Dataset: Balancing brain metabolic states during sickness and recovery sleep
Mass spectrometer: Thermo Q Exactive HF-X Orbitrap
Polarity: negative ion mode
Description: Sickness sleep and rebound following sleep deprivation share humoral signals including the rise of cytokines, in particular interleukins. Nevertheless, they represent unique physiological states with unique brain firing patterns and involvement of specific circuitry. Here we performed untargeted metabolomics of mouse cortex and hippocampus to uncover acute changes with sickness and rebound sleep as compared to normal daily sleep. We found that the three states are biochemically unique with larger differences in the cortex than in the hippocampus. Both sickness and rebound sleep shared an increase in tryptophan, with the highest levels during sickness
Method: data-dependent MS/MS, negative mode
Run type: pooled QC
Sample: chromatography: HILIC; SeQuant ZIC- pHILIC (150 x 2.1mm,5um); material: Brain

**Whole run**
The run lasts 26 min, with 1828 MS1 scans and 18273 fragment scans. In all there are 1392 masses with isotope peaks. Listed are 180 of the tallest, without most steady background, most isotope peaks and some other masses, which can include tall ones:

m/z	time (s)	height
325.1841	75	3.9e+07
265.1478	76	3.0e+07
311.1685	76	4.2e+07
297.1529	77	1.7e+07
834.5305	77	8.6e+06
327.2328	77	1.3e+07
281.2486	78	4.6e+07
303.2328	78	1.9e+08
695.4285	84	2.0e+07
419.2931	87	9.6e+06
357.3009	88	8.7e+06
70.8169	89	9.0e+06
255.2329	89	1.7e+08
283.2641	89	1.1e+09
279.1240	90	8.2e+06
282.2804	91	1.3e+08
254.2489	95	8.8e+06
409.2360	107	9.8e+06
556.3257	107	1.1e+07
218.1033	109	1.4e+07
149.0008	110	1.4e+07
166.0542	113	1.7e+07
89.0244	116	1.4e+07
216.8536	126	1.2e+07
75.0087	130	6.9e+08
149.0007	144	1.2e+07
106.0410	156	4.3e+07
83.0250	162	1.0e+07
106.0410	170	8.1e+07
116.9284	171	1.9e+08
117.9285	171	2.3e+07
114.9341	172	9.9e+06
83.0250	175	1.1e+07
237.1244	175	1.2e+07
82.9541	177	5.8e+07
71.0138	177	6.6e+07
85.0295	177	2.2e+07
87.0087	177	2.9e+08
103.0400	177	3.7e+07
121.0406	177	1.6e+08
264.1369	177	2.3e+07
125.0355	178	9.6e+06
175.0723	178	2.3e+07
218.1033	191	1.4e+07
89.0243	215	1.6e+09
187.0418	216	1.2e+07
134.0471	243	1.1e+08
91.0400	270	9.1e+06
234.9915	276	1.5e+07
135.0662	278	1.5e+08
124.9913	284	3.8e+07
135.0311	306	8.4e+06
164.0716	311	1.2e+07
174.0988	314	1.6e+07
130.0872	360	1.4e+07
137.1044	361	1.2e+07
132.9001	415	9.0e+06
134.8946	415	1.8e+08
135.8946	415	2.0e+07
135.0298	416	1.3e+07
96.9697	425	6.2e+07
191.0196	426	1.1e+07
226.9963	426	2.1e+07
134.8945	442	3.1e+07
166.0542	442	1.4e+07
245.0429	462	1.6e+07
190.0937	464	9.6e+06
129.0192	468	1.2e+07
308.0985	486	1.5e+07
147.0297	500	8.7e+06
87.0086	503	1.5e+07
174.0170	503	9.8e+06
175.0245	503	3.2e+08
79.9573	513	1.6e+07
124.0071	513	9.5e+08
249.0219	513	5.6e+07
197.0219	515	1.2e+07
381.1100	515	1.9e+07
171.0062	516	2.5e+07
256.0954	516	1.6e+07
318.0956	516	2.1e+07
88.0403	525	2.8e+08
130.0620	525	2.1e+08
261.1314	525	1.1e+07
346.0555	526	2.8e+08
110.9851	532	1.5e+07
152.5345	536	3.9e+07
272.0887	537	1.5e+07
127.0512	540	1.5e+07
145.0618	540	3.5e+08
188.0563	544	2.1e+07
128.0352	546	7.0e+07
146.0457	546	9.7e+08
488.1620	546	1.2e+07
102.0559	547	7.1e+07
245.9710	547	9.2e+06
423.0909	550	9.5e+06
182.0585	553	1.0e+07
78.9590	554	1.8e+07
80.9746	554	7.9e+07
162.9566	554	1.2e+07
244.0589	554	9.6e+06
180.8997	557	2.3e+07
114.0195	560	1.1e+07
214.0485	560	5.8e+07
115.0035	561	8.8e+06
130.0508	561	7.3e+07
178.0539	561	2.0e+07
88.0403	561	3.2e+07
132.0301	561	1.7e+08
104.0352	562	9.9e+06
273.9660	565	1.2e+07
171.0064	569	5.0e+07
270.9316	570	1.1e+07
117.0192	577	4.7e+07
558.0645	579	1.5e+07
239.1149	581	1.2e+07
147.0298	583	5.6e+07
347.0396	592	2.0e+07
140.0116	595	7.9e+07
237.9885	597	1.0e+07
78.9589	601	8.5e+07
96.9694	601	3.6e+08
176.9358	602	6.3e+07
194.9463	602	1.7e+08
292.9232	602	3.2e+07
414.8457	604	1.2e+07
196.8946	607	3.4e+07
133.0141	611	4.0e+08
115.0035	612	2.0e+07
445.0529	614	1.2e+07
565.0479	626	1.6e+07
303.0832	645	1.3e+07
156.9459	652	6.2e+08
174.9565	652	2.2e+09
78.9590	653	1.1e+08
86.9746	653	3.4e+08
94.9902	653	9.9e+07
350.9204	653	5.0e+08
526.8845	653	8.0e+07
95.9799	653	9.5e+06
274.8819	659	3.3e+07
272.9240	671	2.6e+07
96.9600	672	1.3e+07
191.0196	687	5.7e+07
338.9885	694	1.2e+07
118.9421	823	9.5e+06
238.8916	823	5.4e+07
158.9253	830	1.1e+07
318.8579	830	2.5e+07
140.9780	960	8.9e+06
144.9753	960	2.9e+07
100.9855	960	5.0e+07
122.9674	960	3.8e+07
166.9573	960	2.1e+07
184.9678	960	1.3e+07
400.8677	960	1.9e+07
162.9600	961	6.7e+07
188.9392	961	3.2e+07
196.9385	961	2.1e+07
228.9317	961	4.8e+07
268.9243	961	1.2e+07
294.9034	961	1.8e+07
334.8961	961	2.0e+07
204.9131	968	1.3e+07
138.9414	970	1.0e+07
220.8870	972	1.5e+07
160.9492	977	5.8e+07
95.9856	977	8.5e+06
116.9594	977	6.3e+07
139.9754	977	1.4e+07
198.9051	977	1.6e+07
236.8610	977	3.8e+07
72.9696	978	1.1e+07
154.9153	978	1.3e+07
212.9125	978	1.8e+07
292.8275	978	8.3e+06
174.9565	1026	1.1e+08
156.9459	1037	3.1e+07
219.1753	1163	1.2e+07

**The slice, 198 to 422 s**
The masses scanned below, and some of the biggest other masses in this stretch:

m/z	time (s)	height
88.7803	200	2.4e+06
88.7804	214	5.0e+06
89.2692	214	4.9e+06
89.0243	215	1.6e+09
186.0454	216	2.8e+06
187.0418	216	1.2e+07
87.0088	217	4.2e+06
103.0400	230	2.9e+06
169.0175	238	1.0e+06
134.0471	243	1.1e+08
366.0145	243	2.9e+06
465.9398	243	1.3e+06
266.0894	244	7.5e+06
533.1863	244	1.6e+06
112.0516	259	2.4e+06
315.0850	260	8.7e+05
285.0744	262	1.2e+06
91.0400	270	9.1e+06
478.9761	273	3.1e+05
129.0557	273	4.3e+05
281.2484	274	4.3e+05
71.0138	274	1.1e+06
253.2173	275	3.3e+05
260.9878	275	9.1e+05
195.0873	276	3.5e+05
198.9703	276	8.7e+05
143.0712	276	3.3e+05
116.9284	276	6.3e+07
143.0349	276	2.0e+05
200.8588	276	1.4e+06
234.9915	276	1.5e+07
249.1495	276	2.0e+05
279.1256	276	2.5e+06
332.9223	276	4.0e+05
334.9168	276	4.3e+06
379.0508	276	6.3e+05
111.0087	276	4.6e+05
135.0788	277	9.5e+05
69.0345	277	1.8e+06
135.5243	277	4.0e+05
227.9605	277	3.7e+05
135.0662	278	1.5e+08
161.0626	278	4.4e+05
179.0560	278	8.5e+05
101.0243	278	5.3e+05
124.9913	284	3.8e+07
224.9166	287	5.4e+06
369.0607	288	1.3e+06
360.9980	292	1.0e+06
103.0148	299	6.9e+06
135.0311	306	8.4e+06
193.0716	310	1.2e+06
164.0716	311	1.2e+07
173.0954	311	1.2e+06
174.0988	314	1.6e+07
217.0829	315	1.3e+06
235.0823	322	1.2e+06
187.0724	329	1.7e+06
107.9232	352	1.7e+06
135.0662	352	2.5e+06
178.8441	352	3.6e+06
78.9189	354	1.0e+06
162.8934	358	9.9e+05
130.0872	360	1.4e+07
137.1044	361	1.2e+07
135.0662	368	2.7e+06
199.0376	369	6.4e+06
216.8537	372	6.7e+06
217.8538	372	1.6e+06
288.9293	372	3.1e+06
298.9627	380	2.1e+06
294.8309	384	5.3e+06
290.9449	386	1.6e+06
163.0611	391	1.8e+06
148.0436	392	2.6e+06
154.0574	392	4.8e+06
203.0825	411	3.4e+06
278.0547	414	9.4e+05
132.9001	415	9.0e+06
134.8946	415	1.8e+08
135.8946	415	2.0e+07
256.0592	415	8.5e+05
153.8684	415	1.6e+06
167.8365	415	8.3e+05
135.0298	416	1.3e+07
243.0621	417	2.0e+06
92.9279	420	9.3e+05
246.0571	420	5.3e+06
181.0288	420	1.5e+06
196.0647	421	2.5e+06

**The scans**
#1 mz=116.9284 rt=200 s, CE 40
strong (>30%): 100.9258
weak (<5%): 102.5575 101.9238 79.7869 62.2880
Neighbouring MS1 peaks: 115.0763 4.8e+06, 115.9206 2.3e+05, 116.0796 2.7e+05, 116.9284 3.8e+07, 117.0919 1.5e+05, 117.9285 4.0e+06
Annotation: Likely inorganic or metal-containing ion.

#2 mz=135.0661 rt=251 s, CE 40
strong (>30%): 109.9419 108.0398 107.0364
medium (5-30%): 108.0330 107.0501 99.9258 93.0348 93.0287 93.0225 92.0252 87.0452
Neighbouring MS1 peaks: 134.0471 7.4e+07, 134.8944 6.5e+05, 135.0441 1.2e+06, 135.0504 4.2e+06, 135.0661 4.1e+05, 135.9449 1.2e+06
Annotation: Ion formula C5H11O4-; adduct and structure open. A better scan would help confirm this. The spectrum may be mixed.

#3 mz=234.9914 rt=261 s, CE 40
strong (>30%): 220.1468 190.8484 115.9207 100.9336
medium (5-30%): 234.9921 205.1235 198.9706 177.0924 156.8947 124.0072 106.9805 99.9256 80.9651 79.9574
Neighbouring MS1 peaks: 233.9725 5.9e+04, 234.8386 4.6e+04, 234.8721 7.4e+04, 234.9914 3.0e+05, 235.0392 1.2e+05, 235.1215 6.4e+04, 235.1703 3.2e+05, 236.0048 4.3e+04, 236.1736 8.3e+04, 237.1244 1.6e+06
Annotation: Likely metal adduct ion. The spectrum may be mixed.

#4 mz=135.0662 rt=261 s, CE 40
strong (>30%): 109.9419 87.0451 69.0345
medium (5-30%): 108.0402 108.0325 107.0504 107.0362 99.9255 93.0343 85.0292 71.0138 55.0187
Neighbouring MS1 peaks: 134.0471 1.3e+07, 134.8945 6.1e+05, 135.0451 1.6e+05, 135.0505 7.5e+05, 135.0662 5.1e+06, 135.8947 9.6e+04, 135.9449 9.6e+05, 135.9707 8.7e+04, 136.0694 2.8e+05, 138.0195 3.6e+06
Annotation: Ion formula C5H11O4-; adduct and structure open.
Possible structures (probability): Pentaerythritol, OCC(CO)(CO)CO as [M-H]-: 20%; 1,4-Butanediol, OCCCCO as [M+HCOO]-: 6%; 2-Methylerythritol, CC(O)(CO)C(O)CO as [M-H]-: 3%; not listed: 71%
Assigned peaks: 55.0187 C3H3O-; 69.0345 C4H5O-; 71.0138 C3H3O2-; 85.0292 C4H5O2-; 87.0451 C4H7O2-

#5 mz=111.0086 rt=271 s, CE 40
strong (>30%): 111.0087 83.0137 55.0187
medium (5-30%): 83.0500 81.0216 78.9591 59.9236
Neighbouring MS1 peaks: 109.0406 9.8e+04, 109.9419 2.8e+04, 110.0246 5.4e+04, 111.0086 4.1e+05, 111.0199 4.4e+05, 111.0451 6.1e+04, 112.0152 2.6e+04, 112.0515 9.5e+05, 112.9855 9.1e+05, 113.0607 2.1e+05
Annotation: Ion C5H3O3-, likely [M-H]- of C5H4O3; structure open.
Possible structures for C5H4O3 [M-H]- (probability): 2-hydroxyfuran-3-carbaldehyde, O=Cc1ccoc1O: 7%; 4-hydroxyfuran-2-carbaldehyde, O=Cc1cc(O)co1: 6%; 3-hydroxyfuran-2-carbaldehyde, O=Cc1occc1O: 6%; 3-hydroxy-2H-pyran-2-one, O=c1occcc1O: 6%; 5-hydroxycyclopent-3-ene-1,2-dione, O=C1C=CC(O)C1=O (in silico): 3%; not listed: 72%
Assigned peaks: 55.0187 C3H3O-; 83.0137 C4H3O2-; 111.0087 C5H3O3- (precursor)

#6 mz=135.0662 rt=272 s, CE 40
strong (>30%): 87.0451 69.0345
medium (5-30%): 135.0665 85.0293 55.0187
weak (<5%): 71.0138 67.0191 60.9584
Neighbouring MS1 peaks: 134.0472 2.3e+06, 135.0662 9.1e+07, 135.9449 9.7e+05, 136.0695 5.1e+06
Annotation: Ion formula C5H11O4-; adduct and structure open. Possibly formed in the source.
Assigned peaks: 55.0187 C3H3O-; 67.0191 C4H3O-; 69.0345 C4H5O-; 85.0293 C4H5O2-; 87.0451 C4H7O2-; 135.0665 C5H11O4- (precursor)

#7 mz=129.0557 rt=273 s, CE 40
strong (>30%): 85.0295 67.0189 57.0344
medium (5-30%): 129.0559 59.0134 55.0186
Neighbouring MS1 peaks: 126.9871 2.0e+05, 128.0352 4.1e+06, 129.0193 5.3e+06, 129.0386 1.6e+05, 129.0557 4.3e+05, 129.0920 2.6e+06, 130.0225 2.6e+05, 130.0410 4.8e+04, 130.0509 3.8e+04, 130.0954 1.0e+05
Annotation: Ion formula C6H9O3-; adduct and structure open.
Assigned peaks: 55.0186 C3H3O-; 57.0344 C3H5O-; 59.0134 C2H3O2-; 67.0189 C4H3O-; 85.0295 C4H5O2-; 129.0559 C6H9O3- (precursor)

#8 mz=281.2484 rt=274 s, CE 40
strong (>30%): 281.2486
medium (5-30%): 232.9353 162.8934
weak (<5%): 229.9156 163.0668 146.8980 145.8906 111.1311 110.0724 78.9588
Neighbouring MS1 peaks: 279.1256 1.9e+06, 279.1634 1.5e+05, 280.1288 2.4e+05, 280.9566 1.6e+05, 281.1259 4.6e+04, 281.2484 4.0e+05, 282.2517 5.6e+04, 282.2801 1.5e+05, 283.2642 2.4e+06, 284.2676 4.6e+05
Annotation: Ion formula probably C18H33O2-.

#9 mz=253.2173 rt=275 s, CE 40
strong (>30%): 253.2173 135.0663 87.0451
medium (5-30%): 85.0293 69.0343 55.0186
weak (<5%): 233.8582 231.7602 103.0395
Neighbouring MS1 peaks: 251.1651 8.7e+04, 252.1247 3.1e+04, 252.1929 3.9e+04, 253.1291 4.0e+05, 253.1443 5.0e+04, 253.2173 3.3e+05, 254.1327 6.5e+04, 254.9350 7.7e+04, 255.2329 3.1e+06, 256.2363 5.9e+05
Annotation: Ion C16H29O2-, likely [M-H]- of C16H30O2; structure open. The spectrum may be mixed.

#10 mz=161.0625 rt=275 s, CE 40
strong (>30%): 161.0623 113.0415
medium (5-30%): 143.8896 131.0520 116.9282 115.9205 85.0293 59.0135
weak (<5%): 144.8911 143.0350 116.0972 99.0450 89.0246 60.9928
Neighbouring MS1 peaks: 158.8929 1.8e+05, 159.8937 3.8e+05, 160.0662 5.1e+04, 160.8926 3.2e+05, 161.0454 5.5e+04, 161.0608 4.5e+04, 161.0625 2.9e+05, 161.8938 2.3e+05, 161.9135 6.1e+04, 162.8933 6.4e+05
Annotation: Unknown. The spectrum may be mixed.

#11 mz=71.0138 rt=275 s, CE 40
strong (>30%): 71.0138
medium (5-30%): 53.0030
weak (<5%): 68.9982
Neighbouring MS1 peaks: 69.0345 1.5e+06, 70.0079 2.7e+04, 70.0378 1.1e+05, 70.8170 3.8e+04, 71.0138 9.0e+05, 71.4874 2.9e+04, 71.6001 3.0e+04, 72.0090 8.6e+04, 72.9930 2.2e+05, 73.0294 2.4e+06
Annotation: Ion C3H3O2-, likely [M-H]- of C3H4O2; structure open.
Possible structures for C3H4O2 [M-H]- (probability): Acrylic acid, C=CC(=O)O: 13%; Malondialdehyde, O=CCC=O: 11%; 2-Hydroxyprop-2-enal, C=C(O)C=O: 9%; cycloprop-2-ene-1,2-diol, OC1=CC1O: 7%; 3-methylideneoxiran-2-ol, C=C1OC1O: 5%; not listed: 55%
Assigned peaks: 53.0030 C3HO-; 71.0138 C3H3O2- (precursor)

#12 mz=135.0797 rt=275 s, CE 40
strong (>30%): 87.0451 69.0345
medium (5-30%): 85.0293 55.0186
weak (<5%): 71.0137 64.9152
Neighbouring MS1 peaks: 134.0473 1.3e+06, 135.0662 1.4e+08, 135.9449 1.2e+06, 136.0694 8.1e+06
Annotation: No annotation. The spectrum may be mixed.

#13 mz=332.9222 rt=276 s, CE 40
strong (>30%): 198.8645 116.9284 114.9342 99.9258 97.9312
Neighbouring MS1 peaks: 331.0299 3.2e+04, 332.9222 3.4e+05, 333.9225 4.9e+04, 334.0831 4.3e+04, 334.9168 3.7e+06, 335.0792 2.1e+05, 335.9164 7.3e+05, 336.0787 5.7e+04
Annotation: Likely inorganic or metal-containing ion.

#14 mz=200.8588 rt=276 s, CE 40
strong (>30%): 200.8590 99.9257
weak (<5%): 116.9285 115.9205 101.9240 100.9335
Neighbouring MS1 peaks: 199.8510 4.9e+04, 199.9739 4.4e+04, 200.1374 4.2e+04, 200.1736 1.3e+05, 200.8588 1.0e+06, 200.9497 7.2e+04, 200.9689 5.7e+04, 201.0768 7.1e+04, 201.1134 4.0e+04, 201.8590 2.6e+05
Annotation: Likely inorganic or metal-containing ion.

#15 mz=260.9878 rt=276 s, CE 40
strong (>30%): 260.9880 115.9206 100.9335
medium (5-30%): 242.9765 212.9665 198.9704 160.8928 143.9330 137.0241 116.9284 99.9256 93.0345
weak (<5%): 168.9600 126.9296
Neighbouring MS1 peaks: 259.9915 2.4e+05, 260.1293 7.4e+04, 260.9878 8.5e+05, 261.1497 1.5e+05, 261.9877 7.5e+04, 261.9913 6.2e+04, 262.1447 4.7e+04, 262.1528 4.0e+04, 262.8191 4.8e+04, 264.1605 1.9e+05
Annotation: Likely inorganic or metal-containing ion.

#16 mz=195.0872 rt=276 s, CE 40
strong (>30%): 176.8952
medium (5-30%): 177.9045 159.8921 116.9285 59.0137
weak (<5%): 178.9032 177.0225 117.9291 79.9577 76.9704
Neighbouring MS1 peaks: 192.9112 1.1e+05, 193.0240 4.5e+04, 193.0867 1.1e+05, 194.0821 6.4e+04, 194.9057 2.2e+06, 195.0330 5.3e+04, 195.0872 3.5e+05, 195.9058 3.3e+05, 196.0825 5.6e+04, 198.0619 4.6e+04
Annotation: Ion formula probably C7H15O6-. Another ion of the same compound would help confirm this. The spectrum may be mixed.

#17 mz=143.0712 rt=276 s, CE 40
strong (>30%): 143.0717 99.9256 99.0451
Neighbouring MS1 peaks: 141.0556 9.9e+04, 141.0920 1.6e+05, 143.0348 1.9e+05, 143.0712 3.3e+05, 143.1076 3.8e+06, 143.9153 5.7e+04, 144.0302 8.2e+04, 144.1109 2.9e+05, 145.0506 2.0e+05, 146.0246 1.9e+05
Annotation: Ion formula C7H11O3-; adduct and structure open. A better scan would help confirm this. The spectrum may be mixed.
Assigned peaks: 99.0451 C5H7O2-; 143.0717 C7H11O3- (precursor)

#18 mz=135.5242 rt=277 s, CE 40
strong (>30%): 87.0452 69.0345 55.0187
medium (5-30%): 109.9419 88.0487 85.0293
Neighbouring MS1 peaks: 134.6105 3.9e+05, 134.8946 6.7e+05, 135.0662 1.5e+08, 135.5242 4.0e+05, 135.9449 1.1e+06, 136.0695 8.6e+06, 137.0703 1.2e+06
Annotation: Not annotated. The spectrum may be mixed.

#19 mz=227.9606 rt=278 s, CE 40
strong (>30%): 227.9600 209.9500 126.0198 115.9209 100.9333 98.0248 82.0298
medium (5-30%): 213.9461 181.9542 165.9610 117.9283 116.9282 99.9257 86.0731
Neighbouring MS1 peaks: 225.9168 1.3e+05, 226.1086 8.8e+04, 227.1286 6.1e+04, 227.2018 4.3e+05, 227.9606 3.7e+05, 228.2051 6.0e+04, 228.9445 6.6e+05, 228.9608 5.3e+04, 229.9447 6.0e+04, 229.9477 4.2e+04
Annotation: Likely inorganic or metal-containing ion.

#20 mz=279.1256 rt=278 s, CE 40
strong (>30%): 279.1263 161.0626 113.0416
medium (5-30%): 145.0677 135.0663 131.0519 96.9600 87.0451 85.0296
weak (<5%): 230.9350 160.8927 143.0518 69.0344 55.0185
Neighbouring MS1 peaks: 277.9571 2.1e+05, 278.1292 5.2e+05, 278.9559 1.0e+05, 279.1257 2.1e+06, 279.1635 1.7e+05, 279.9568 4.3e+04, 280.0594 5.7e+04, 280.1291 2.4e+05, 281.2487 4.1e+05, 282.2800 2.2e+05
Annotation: Not annotated.

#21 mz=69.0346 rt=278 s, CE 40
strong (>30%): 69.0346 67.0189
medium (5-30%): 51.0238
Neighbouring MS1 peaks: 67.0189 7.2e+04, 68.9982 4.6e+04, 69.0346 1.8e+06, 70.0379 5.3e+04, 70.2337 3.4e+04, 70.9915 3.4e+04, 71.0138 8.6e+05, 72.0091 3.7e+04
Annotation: This mass peaks at the same time as that of scan 4, which has this ion among its fragments, so it may be a piece broken off in the ion source. Going by this scan only: Ion C4H5O-, likely [M-H]- of C4H6O; structure open.

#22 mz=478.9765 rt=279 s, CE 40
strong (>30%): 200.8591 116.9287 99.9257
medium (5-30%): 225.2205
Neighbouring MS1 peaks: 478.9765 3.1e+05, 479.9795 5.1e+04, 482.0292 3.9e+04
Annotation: Likely inorganic or metal-containing ion.

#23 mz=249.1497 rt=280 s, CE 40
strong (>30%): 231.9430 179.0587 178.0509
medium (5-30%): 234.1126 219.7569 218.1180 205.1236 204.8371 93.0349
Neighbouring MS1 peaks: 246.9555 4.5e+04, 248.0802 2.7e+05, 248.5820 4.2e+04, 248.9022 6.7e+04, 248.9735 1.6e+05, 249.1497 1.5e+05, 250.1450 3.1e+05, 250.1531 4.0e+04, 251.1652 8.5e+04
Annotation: Ion formula probably C15H21O3-. Some main peaks are unassigned, so the spectrum may be mixed. The spectrum may be mixed.

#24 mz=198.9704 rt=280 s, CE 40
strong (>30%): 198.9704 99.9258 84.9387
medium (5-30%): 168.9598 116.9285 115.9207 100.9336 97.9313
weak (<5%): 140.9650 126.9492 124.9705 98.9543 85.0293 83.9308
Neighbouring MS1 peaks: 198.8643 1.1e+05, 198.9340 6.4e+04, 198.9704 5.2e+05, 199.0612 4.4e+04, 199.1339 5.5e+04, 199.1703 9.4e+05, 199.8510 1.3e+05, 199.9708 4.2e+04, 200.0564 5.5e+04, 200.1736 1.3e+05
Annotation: Likely inorganic or metal-containing ion. The spectrum may be mixed.

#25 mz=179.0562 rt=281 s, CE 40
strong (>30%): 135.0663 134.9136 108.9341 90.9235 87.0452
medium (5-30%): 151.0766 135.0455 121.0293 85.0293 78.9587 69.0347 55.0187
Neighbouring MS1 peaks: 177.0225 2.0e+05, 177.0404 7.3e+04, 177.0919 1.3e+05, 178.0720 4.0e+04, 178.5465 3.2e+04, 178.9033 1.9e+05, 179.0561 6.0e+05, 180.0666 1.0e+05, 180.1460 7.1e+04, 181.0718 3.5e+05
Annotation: Ion C6H11O6-, likely [M-H]- of C6H12O6; structure open.

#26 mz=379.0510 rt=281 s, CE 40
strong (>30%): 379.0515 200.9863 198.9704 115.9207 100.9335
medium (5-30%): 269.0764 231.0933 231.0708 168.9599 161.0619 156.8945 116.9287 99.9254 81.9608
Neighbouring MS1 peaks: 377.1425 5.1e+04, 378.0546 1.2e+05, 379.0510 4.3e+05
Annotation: Likely inorganic or metal-containing ion.

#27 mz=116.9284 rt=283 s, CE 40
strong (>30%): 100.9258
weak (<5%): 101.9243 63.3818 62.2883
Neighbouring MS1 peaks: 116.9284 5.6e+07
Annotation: Likely inorganic or metal-containing ion.

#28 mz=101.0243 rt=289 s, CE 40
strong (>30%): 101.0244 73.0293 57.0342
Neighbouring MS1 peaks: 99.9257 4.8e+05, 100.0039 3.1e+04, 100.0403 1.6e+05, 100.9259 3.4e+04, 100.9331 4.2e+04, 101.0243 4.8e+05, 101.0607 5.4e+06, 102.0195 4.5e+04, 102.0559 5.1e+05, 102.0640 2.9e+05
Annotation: Ion formula C4H5O3-; adduct and structure open.
Assigned peaks: 57.0342 C3H5O-; 73.0293 C3H5O2-; 101.0244 C4H5O3- (precursor)

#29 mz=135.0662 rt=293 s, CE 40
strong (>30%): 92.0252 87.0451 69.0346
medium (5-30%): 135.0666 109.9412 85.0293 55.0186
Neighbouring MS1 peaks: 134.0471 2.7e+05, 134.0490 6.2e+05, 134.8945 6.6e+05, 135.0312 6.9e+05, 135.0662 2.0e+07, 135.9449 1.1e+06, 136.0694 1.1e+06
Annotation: Ion C5H11O4-, likely [M-H]- of C5H12O4; structure open.
Possible structures for C5H12O4 [M-H]- (probability): Pentaerythritol, OCC(CO)(CO)CO: 43%; 2-(hydroxymethyl)-2-methylpropane-1,1,3-triol, CC(CO)(CO)C(O)O: 11%; 3-(hydroxymethyl)butane-1,2,4-triol, OCC(O)C(CO)CO: 7%; 2-Deoxy-erythro-pentitol, OCCC(O)C(O)CO: 4%; 2-(hydroxymethyl)butane-1,2,3-triol, CC(O)C(O)(CO)CO (in silico): 3%; not listed: 32%
Assigned peaks: 55.0186 C3H3O-; 69.0346 C4H5O-; 85.0293 C4H5O2-; 87.0451 C4H7O2-; 135.0666 C5H11O4- (precursor)

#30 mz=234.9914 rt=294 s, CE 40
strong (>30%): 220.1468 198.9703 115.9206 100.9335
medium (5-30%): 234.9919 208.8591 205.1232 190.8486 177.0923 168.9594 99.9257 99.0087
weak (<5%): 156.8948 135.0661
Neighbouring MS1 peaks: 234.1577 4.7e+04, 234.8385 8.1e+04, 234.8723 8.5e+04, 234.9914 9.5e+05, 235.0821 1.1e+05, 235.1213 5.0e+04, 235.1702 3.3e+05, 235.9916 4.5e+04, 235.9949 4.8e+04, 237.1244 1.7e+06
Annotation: Likely metal adduct ion.

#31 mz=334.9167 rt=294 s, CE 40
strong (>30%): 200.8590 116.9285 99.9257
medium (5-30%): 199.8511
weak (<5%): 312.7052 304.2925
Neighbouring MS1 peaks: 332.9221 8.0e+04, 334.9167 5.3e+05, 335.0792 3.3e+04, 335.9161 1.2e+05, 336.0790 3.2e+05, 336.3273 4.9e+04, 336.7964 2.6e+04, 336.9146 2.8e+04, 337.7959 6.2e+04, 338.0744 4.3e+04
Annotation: Likely inorganic or metal-containing ion.

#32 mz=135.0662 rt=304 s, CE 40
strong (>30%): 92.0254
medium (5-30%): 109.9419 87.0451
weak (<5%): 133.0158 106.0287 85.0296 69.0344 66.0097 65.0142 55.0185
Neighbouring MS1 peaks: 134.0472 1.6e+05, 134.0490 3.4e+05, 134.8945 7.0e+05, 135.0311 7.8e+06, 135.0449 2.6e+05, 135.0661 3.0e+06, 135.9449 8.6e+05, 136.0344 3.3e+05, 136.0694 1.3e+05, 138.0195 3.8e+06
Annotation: Ion formula C5H11O4-; adduct and structure open. The spectrum may be mixed.

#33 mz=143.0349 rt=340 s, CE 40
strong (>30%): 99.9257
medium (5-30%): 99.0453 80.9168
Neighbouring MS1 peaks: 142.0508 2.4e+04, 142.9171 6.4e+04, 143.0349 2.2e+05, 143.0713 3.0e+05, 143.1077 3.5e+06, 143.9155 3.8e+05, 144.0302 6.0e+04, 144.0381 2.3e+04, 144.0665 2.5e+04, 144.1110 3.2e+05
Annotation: Ion formula C6H7O4-; adduct and structure open. The spectrum may be mixed.

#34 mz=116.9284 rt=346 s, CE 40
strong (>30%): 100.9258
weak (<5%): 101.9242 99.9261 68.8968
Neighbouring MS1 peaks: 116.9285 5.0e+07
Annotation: Likely inorganic or metal-containing ion.

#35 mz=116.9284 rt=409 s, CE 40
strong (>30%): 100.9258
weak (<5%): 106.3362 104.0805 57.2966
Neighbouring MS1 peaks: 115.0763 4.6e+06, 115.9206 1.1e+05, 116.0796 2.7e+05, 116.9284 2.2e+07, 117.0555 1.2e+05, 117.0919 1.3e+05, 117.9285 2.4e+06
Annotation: Likely inorganic or metal-containing ion. A better scan would help confirm this.

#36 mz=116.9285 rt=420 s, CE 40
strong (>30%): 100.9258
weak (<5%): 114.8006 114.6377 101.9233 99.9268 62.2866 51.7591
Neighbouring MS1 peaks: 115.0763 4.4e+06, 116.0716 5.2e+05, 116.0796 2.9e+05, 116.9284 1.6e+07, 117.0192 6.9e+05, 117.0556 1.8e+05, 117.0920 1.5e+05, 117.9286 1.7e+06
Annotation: Likely inorganic or metal-containing ion.

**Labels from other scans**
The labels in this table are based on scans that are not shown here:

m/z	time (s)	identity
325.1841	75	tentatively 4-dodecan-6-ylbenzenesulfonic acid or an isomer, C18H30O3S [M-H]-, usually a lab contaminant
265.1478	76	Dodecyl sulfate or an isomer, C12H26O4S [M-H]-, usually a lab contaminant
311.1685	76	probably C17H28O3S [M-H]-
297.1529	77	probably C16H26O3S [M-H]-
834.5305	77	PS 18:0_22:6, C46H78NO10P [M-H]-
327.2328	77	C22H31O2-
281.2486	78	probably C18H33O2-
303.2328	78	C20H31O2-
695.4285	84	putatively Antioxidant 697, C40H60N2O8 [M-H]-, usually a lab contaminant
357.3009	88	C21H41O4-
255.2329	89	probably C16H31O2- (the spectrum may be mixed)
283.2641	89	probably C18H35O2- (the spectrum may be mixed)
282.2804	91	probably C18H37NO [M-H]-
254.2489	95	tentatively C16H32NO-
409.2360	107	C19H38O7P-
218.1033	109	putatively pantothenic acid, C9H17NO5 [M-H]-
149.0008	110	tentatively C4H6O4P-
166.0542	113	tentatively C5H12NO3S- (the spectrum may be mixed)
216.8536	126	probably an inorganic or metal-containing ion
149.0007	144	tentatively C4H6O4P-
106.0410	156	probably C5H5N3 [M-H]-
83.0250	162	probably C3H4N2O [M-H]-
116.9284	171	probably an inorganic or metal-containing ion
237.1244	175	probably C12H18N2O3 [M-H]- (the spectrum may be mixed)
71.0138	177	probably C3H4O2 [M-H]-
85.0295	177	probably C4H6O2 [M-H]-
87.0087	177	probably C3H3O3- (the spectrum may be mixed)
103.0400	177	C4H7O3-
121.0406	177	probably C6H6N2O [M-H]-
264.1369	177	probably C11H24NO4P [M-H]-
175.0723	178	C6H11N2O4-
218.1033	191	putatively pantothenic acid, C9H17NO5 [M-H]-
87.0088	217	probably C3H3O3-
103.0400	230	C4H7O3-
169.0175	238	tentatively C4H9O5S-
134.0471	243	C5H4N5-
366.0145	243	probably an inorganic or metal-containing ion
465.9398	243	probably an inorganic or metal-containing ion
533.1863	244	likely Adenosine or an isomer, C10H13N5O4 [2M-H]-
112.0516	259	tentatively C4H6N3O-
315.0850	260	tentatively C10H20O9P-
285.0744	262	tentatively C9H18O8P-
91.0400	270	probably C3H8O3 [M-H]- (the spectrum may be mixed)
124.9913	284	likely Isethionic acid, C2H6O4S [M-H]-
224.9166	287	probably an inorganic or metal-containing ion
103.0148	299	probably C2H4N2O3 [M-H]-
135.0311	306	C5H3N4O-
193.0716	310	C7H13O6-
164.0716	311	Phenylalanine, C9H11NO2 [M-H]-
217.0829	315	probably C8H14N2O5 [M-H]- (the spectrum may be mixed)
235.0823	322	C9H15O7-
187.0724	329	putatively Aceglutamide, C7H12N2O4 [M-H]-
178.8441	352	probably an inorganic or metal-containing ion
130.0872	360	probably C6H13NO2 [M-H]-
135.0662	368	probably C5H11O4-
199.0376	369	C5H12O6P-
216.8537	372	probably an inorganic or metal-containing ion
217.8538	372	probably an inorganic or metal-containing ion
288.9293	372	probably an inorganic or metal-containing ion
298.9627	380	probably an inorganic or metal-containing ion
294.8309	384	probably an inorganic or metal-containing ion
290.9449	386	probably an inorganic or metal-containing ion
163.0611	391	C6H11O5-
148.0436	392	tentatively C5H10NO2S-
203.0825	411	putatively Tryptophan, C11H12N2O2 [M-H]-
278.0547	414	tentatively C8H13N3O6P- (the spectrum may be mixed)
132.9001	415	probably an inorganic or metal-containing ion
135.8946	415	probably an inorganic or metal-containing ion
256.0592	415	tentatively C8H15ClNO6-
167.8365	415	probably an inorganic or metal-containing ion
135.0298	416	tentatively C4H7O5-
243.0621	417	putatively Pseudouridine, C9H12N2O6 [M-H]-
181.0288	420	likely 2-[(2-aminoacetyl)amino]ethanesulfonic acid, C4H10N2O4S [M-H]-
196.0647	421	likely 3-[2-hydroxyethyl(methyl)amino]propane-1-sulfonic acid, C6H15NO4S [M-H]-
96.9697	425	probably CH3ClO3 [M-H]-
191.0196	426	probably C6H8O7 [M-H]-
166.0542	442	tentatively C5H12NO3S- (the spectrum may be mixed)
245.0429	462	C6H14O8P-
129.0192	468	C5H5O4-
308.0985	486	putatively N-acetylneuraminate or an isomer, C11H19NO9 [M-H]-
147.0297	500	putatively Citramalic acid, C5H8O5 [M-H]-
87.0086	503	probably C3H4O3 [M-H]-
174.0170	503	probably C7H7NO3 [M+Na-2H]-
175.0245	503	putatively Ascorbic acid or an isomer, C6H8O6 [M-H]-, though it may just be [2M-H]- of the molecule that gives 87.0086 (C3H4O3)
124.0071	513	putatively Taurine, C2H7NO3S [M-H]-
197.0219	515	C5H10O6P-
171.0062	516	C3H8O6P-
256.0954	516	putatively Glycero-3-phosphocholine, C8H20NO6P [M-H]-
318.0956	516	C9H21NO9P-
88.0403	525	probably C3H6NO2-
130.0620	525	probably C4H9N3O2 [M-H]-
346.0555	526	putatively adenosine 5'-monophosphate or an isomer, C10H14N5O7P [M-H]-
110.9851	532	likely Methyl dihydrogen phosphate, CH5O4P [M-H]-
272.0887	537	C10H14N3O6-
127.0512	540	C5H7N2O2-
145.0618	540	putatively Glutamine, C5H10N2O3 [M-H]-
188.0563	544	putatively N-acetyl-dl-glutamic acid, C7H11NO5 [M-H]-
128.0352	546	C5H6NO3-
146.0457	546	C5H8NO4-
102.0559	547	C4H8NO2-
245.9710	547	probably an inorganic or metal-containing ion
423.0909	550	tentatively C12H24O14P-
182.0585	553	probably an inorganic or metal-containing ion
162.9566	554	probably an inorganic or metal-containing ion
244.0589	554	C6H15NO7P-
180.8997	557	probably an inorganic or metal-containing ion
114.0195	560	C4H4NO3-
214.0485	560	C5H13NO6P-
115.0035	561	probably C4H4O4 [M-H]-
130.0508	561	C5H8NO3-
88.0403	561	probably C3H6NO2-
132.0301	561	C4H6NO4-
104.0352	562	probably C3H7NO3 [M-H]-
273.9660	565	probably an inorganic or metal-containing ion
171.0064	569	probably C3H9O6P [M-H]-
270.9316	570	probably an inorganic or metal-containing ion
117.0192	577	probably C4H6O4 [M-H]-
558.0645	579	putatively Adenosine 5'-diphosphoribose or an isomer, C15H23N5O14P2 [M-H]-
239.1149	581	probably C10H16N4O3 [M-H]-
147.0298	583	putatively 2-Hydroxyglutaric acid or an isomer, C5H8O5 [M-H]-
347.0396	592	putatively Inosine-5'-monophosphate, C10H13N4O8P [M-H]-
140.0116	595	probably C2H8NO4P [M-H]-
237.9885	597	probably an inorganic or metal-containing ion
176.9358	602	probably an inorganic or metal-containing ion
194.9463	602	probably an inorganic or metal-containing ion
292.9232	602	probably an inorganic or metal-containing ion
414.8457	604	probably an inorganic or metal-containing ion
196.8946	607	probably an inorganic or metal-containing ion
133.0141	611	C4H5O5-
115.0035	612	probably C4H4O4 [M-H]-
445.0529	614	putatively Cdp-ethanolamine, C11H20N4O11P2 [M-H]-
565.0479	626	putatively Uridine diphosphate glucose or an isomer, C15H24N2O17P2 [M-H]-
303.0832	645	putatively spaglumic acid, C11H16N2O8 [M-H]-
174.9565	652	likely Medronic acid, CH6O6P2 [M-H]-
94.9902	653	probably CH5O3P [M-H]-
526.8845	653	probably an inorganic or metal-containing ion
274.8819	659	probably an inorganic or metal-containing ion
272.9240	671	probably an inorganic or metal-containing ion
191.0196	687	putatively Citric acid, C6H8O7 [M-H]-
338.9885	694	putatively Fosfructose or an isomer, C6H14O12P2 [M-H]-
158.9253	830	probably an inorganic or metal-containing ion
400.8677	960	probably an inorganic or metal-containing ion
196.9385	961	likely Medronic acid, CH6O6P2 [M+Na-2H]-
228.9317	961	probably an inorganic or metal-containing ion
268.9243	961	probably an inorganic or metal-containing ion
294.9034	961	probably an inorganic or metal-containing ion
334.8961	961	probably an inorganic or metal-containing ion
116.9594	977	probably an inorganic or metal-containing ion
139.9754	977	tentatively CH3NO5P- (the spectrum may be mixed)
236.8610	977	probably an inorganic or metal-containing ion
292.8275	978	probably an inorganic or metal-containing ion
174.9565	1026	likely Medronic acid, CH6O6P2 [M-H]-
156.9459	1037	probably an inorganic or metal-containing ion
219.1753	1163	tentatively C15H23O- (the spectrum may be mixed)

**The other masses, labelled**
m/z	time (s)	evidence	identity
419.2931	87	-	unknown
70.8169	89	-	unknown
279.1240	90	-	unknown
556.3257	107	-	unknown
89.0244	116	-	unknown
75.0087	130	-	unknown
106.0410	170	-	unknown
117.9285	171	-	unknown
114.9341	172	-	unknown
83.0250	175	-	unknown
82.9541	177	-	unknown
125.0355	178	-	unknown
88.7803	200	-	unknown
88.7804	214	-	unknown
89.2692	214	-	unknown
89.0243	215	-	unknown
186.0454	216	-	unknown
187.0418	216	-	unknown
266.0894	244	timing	probably [M-H]- of the molecule that gives 533.1863 (likely Adenosine or an isomer)
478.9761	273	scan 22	probably an inorganic or metal-containing ion
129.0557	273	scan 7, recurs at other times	C6H9O3- (perhaps background, or a peak's tail)
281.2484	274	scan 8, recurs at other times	tentatively C18H33O2- (perhaps background, or a peak's tail)
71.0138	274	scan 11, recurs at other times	probably C3H4O2 [M-H]- (perhaps background, or a peak's tail)
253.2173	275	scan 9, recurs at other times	probably C16H30O2 [M-H]- (the spectrum may be mixed) (perhaps background, or a peak's tail)
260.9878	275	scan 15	probably an inorganic or metal-containing ion
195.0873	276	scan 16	tentatively C7H15O6- (the spectrum may be mixed)
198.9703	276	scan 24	probably an inorganic or metal-containing ion
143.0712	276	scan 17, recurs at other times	probably C7H11O3- (the spectrum may be mixed) (perhaps background, or a peak's tail)
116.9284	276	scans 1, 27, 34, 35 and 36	probably an inorganic or metal-containing ion
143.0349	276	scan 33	probably C6H7O4- (the spectrum may be mixed)
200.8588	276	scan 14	probably an inorganic or metal-containing ion
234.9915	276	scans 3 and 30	probably a metal adduct ion
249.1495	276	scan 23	tentatively C15H21O3- (the spectrum may be mixed)
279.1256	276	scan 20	unknown
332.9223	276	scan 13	probably an inorganic or metal-containing ion
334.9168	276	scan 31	probably an inorganic or metal-containing ion
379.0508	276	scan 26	probably an inorganic or metal-containing ion
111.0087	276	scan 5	probably C5H4O3 [M-H]-
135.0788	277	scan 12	unknown
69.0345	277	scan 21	probably C4H6O [M-H]-
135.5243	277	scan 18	unknown
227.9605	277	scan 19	probably an inorganic or metal-containing ion
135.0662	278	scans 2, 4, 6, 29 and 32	probably C5H12O4 [M-H]-
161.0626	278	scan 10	unknown
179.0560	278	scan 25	probably C6H12O6 [M-H]-
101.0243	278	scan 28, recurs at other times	C4H5O3- (perhaps background, or a peak's tail)
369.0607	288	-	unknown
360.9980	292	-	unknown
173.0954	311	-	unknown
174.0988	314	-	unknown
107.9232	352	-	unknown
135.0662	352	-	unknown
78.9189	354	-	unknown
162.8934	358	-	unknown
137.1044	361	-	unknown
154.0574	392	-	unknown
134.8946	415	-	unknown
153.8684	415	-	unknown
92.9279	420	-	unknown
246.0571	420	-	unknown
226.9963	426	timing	probably [M+Cl]- of the molecule that gives 191.0196 (C6H8O7)
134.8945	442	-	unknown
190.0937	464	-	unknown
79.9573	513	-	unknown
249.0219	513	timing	probably [2M-H]- of the molecule that gives 124.0071 (putatively Taurine)
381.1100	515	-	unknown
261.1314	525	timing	probably [2M-H]- of the molecule that gives 130.0620 (C4H9N3O2)
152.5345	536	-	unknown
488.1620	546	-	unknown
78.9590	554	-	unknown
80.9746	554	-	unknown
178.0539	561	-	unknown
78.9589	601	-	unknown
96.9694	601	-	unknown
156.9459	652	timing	probably [M-H-H2O]- of the molecule that gives 174.9565 (likely Medronic acid)
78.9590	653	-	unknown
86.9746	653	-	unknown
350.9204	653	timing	probably [2M-H]- of the molecule that gives 174.9565 (likely Medronic acid)
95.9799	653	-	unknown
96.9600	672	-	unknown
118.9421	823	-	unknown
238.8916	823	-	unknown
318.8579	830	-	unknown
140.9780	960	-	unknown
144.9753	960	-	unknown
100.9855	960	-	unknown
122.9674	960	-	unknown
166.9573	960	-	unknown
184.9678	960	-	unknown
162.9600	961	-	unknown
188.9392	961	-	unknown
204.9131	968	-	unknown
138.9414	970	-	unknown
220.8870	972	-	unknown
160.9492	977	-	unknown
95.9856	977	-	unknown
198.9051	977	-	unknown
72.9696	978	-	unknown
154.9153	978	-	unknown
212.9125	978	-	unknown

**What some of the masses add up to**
- At 244 s, 2 masses probably come from one molecule, likely Adenosine or an isomer (C10H13N5O4): 533.1863 [2M-H]- and 266.0894 [M-H]-.
- At 426 s, 2 masses probably come from one molecule, C6H8O7: 191.0196 [M-H]- and 226.9963 [M+Cl]-.
- At 513 s, 2 masses probably come from one molecule, putatively Taurine (C2H7NO3S): 124.0071 [M-H]- and 249.0219 [2M-H]-.
- At 525 s, 2 masses probably come from one molecule, C4H9N3O2: 130.0620 [M-H]- and 261.1314 [2M-H]-.
- At 652 s, 3 masses probably come from one molecule, likely Medronic acid (CH6O6P2): 174.9565 [M-H]-, 156.9459 [M-H-H2O]- and 350.9204 [2M-H]-.